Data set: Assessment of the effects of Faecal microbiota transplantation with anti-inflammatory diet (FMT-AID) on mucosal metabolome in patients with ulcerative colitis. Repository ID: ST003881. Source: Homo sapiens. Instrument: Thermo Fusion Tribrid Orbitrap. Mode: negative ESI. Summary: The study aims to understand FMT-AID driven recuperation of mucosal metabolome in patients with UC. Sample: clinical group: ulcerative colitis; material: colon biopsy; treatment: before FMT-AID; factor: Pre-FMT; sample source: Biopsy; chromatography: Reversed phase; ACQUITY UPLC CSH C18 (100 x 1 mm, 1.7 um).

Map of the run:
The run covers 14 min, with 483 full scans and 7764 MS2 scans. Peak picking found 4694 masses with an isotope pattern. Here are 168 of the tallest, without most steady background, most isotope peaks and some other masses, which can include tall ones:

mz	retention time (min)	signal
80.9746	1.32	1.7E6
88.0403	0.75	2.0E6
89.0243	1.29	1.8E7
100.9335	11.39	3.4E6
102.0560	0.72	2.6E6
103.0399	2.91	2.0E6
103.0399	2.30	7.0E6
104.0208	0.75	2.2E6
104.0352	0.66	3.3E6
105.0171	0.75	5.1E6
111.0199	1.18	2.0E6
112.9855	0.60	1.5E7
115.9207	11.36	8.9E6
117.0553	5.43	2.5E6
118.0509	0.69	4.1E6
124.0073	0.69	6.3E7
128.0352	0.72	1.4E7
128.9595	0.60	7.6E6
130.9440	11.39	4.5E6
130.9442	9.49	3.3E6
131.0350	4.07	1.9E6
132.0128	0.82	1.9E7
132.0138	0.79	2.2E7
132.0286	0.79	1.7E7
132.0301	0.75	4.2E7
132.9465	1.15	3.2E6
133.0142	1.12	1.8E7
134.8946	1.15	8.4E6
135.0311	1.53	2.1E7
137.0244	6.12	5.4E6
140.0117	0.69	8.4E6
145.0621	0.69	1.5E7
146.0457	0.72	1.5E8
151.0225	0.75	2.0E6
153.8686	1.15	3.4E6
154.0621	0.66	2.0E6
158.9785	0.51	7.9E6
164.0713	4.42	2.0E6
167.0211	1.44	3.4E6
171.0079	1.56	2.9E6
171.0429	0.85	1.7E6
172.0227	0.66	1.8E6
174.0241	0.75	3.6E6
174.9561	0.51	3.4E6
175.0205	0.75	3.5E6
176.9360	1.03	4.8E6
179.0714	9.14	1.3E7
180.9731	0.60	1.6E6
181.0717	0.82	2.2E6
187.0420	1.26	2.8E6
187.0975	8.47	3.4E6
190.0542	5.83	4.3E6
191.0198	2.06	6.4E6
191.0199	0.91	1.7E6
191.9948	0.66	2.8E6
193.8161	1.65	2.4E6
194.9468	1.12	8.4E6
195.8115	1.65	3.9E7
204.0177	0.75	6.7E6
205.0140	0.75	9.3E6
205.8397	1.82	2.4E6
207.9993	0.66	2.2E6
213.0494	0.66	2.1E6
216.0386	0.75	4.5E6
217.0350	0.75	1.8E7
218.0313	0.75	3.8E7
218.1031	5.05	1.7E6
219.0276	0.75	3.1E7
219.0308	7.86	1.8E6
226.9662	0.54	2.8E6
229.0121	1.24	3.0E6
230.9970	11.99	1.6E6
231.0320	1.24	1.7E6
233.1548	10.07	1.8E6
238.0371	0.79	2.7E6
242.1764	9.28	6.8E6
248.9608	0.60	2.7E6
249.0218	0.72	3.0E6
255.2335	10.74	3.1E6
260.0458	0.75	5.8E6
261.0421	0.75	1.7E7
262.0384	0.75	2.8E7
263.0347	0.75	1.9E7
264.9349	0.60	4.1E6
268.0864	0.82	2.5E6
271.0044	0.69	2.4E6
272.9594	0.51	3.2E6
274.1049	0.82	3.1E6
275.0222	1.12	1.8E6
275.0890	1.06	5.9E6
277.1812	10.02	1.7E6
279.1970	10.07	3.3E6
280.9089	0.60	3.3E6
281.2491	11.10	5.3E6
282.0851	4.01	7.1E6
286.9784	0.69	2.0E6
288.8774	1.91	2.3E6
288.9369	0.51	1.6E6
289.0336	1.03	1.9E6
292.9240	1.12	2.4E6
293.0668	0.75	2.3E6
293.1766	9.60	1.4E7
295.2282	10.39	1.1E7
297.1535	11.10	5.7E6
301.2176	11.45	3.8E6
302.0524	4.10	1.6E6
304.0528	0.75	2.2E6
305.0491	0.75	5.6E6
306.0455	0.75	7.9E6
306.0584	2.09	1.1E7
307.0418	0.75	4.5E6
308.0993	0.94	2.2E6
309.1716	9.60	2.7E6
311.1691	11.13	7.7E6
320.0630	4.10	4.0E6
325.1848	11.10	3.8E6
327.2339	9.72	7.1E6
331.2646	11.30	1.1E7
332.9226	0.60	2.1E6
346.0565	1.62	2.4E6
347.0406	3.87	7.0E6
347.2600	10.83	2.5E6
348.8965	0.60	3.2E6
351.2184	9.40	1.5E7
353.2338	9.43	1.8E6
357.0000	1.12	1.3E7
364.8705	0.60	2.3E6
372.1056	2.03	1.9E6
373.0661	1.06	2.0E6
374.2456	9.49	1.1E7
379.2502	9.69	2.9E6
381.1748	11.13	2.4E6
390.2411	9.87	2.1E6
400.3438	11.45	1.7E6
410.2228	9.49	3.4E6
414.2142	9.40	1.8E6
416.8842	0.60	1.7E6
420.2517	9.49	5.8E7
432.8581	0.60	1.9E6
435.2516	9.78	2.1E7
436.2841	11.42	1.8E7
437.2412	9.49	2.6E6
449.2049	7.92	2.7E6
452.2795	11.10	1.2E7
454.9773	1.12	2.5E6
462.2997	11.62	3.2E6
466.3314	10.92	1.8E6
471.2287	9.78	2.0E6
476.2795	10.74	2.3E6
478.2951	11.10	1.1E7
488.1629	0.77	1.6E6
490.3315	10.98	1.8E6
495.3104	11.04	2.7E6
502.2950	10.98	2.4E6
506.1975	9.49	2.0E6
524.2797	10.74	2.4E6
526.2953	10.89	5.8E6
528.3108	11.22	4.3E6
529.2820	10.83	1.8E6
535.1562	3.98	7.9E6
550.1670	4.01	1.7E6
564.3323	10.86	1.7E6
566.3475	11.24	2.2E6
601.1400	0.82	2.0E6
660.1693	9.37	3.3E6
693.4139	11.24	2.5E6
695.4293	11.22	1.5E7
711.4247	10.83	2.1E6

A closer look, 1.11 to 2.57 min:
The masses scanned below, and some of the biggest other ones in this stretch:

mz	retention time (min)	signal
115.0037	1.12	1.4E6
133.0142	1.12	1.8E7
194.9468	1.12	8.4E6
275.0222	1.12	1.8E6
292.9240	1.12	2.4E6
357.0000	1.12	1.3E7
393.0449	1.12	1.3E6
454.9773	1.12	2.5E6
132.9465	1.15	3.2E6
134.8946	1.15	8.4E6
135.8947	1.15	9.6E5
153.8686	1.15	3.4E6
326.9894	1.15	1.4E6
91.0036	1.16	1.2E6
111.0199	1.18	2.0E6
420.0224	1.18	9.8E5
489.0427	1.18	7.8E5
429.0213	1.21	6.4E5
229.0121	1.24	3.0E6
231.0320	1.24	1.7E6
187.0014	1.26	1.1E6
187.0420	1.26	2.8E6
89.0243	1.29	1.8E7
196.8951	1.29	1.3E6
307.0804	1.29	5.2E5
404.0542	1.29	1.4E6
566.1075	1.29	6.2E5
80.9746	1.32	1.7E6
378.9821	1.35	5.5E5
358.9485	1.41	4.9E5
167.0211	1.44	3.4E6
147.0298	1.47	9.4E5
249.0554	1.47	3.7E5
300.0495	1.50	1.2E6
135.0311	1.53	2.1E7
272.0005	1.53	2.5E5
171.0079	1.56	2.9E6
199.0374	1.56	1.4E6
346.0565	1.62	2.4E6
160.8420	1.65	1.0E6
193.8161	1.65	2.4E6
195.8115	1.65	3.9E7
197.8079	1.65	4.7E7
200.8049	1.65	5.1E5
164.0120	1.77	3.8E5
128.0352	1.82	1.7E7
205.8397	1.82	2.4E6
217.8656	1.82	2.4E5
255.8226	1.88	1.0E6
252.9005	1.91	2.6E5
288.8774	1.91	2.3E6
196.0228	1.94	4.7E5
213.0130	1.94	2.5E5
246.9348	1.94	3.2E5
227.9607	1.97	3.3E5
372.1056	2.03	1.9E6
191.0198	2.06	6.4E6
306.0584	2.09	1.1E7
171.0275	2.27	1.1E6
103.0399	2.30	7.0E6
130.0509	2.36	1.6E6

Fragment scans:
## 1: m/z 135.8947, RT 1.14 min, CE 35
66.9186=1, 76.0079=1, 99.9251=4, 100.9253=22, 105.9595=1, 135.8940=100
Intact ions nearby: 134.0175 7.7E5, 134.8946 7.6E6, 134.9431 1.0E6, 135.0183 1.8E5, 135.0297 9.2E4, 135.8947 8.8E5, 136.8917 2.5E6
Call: Reads as inorganic or metal-containing ion.

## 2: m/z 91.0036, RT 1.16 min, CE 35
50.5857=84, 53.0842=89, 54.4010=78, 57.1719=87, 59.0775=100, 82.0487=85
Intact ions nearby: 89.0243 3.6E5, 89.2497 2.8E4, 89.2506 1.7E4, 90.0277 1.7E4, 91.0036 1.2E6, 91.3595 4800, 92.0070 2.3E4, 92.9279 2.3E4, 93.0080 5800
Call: Tentative composition C2H3O4-. Some main peaks are unassigned, so the spectrum may be mixed.

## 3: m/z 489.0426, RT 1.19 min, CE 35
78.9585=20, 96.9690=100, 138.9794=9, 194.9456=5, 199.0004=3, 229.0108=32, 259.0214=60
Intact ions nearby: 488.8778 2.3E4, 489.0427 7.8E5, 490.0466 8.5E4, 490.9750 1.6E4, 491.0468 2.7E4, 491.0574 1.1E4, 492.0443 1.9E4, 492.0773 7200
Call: Tentative composition C11H23O17P2-. This ion alone may not settle the call.

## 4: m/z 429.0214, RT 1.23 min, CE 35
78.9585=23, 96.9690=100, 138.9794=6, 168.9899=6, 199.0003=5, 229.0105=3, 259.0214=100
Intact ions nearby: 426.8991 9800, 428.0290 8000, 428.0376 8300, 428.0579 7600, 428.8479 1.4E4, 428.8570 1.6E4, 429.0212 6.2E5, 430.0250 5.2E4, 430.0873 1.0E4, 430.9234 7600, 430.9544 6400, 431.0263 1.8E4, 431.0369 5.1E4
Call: Likely formula C9H20O15P2 ([M-H]-, ion C9H19O15P2-). Likely class: Organooxygen compounds.
Candidates for C9H20O15P2 [M-H]-, with the chance of each: O=C(C(O)C(O)C(O)COP(=O)(O)O)C(O)C(O)C(O)COP(=O)(O)O (in silico) (23%) | other (77%)

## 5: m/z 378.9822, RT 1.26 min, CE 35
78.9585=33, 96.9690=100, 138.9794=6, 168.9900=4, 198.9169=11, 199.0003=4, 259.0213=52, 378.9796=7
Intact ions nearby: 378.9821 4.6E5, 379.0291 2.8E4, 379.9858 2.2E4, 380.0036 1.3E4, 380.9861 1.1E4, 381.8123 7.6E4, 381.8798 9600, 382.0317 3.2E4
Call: Precursor loses C6H12O6 to 198.9169. Likely formula C6H16O13P2 ([M+Na-2H]-, ion C6H14NaO13P2-). This ion alone may not settle the call.

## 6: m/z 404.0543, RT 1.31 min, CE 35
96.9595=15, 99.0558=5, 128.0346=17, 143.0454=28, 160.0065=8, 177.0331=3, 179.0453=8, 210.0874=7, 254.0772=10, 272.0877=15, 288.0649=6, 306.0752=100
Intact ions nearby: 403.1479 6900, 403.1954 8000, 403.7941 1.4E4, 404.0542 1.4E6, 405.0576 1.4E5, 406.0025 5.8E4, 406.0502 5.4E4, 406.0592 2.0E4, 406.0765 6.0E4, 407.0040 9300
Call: Precursor loses H3PO4 to 306.0752.

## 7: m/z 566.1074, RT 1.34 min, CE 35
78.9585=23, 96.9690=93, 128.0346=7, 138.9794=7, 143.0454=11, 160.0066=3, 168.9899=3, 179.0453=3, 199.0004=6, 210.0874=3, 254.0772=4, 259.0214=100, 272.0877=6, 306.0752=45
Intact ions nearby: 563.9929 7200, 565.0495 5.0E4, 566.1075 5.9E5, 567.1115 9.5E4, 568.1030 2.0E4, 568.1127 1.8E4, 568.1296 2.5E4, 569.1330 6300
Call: Unknown.

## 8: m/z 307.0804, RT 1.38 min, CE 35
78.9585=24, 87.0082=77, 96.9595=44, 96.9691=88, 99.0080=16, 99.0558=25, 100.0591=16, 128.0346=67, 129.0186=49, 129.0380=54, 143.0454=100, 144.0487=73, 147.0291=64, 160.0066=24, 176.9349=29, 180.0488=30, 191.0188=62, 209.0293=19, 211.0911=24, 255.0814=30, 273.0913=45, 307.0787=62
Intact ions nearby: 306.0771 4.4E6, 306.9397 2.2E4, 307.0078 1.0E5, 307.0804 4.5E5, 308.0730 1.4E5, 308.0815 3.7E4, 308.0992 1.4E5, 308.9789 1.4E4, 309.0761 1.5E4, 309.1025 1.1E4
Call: Precursor loses H2S to 273.0913.

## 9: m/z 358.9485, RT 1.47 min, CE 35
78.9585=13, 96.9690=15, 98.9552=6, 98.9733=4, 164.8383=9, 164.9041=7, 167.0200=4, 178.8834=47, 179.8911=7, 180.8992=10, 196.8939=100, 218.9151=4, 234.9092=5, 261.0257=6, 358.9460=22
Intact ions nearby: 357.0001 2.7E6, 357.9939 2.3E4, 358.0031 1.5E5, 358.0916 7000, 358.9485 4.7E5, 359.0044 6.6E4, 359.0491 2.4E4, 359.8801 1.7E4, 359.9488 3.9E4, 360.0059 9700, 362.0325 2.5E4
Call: Reads as inorganic or metal-containing ion.

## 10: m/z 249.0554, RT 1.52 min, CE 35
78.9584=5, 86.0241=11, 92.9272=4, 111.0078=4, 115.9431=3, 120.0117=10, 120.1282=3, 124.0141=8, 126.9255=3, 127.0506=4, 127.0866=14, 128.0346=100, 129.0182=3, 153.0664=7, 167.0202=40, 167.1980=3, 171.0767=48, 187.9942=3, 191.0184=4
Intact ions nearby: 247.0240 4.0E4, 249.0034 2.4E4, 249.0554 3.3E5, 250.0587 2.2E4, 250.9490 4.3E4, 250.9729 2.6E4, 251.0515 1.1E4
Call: Fragments: 171.0767 C7H11N2O3-, 153.0664 C7H9N2O2-, 128.0346 C5H6NO3-, 127.0866 C6H11N2O-, 120.0117 C3H6NO2S-, 86.0241 C3H4NO2-. Likely gamma-Glutamylcysteine, NC(CCC(=O)NC(CS)C(=O)O)C(=O)O (C8H14N2O5S, [M-H]-). Likely class: Carboxylic acids and derivatives.
Candidates for C8H14N2O5S [M-H]-, with the chance of each: gamma-Glutamylcysteine, NC(CCC(=O)NC(CS)C(=O)O)C(=O)O (88%) | other (12%)

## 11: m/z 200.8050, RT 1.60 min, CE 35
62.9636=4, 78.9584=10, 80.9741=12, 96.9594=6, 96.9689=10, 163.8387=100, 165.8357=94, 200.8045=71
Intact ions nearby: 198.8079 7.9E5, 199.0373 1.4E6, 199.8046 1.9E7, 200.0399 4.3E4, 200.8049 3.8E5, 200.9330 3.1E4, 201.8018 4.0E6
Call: Reads as inorganic or metal-containing ion.

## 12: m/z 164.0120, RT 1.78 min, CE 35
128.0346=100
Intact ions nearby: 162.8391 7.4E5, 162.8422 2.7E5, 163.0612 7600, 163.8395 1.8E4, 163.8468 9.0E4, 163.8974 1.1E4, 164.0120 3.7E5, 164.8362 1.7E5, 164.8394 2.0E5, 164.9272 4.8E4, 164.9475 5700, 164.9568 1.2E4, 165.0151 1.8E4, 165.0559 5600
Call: Precursor loses HCl to 128.0346. The ion is C5H7ClNO3-.
Candidates, with the chance of each: Pyroglutamic acid, O=C1CCC(C(=O)O)N1 as [M+Cl]- (28%) | 2-amino-5-chloro-5-oxopentanoic acid, NC(CCC(=O)Cl)C(=O)O as [M-H]- (14%) | 4-(carbonochloridoylamino)butanoic acid, O=C(O)CCCNC(=O)Cl as [M-H]- (6%) | 4-Oxoproline, O=C1CNC(C(=O)O)C1 as [M+Cl]- (3%) | other (49%)

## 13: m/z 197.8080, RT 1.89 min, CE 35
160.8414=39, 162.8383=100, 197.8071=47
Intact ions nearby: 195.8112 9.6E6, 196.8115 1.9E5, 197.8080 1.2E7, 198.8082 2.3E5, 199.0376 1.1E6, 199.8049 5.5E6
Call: Reads as inorganic or metal-containing ion. This scan alone may not settle the call.

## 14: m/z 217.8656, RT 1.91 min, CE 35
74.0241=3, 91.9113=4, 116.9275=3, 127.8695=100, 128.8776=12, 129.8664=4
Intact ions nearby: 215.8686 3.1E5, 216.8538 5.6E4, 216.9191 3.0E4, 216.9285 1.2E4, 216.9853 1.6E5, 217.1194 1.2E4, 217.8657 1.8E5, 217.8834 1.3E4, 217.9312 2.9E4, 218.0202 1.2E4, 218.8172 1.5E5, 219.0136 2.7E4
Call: Reads as inorganic or metal-containing ion.

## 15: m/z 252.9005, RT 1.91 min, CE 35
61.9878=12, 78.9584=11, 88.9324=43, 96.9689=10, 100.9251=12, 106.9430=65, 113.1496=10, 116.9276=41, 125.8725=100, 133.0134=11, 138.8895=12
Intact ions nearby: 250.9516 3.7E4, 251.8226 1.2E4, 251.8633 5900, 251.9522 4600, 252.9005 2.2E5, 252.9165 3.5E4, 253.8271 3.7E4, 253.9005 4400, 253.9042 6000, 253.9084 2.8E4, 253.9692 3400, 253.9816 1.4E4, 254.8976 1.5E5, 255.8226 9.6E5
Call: Reads as inorganic or metal-containing ion.

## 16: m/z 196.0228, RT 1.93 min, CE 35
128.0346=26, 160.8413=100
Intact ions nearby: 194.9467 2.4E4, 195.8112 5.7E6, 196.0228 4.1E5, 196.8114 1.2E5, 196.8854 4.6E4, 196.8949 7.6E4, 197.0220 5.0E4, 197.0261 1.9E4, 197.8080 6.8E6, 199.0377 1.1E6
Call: The ion is C6H7NNaO5-. This ion alone may not settle the call. Some main peaks are unassigned, so the spectrum may be mixed. The spectrum may be mixed.

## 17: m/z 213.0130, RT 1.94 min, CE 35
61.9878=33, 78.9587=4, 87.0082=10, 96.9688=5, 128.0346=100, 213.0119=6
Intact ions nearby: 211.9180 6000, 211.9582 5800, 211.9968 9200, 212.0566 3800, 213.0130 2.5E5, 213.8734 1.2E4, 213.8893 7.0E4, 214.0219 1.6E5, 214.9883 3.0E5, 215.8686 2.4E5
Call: Unassigned.

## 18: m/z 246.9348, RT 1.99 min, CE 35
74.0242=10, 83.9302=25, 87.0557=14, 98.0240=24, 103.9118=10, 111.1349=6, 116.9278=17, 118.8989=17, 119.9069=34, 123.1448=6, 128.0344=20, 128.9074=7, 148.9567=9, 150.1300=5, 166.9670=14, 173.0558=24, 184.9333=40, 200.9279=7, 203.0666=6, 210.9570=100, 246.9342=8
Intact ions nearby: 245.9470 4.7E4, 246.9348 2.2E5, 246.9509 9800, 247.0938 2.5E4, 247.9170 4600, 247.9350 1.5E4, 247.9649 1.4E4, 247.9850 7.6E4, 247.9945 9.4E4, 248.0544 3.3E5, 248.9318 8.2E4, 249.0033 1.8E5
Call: Precursor loses HCl to 210.9570, HPO3 to 166.9670.

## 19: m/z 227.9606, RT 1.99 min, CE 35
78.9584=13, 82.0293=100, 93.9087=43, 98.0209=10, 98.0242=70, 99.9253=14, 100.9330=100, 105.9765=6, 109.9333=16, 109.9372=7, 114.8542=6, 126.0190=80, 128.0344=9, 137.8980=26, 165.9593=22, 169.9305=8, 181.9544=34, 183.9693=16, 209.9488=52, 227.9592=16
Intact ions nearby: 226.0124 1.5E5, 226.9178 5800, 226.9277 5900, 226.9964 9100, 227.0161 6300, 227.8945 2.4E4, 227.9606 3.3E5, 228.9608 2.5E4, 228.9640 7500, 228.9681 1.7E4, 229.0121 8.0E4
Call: Probably not a sample metabolite as such: iron adduct ion, FeC6H6NO5-.

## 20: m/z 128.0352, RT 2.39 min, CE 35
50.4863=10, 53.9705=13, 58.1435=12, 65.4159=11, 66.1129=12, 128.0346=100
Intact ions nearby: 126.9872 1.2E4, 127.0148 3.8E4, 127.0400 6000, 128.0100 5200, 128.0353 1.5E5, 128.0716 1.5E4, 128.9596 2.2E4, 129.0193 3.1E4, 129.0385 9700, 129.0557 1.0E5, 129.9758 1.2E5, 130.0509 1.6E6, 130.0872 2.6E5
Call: The ion is C5H6NO3-. This scan alone may not settle the call.

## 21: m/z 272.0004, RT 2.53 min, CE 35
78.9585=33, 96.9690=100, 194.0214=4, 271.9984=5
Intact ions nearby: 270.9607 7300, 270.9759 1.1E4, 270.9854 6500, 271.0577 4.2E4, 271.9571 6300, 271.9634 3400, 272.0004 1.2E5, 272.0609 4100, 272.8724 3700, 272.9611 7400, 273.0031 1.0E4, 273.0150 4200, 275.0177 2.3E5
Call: Fragments: 194.0214 C5H9NO5P-, 96.9690 H2O4P-, 78.9585 O3P-. Likely formula C6H12NO7PS ([M-H]-, ion C6H11NO7PS-).

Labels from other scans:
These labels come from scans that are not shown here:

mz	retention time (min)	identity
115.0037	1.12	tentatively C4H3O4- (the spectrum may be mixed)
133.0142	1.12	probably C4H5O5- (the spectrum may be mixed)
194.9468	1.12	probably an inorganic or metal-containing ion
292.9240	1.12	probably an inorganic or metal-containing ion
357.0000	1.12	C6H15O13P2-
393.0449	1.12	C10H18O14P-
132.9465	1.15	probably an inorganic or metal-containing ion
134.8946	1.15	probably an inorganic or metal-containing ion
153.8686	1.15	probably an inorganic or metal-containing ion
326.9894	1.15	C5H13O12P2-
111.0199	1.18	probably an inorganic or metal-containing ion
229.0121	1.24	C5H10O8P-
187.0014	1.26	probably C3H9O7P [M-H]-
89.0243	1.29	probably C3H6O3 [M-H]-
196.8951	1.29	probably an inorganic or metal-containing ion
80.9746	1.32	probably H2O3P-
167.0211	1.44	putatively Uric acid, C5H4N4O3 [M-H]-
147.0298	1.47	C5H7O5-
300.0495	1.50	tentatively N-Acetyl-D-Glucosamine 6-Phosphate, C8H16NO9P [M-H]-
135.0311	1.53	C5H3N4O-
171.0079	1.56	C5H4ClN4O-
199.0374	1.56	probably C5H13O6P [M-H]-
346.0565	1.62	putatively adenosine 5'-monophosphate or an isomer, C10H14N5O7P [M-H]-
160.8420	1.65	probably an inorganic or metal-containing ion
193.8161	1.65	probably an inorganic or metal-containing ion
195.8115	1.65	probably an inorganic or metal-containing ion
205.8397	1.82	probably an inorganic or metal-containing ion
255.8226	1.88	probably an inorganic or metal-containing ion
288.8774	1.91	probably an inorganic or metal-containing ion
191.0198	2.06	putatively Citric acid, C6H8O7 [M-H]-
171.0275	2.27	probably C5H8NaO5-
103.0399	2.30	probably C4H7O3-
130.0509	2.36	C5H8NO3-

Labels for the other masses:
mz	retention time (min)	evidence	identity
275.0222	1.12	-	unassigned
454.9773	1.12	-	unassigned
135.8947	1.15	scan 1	probably an inorganic or metal-containing ion
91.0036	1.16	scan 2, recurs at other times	tentatively C2H3O4- (the spectrum may be mixed) (perhaps background, or a peak's tail)
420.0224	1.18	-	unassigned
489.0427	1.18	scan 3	tentatively C11H23O17P2-
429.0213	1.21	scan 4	probably C9H20O15P2 [M-H]-
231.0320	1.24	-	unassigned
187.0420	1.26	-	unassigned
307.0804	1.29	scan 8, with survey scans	probably an isotope peak of 306.0771
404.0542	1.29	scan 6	unassigned
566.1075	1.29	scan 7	unassigned
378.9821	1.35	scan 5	probably C6H16O13P2 [M+Na-2H]-
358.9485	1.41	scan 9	probably an inorganic or metal-containing ion
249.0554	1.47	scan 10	likely gamma-Glutamylcysteine, C8H14N2O5S [M-H]-
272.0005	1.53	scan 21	probably C6H12NO7PS [M-H]-
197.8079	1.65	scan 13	probably an inorganic or metal-containing ion
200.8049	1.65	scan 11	probably an inorganic or metal-containing ion
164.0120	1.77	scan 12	C5H7ClNO3-
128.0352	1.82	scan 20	probably C5H6NO3-
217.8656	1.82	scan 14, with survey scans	probably an isotope peak of 215.8686
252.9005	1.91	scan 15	probably an inorganic or metal-containing ion
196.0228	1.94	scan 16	probably C6H7NNaO5- (the spectrum may be mixed)
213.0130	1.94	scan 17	unassigned
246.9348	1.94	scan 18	unassigned
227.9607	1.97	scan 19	probably an iron adduct ion
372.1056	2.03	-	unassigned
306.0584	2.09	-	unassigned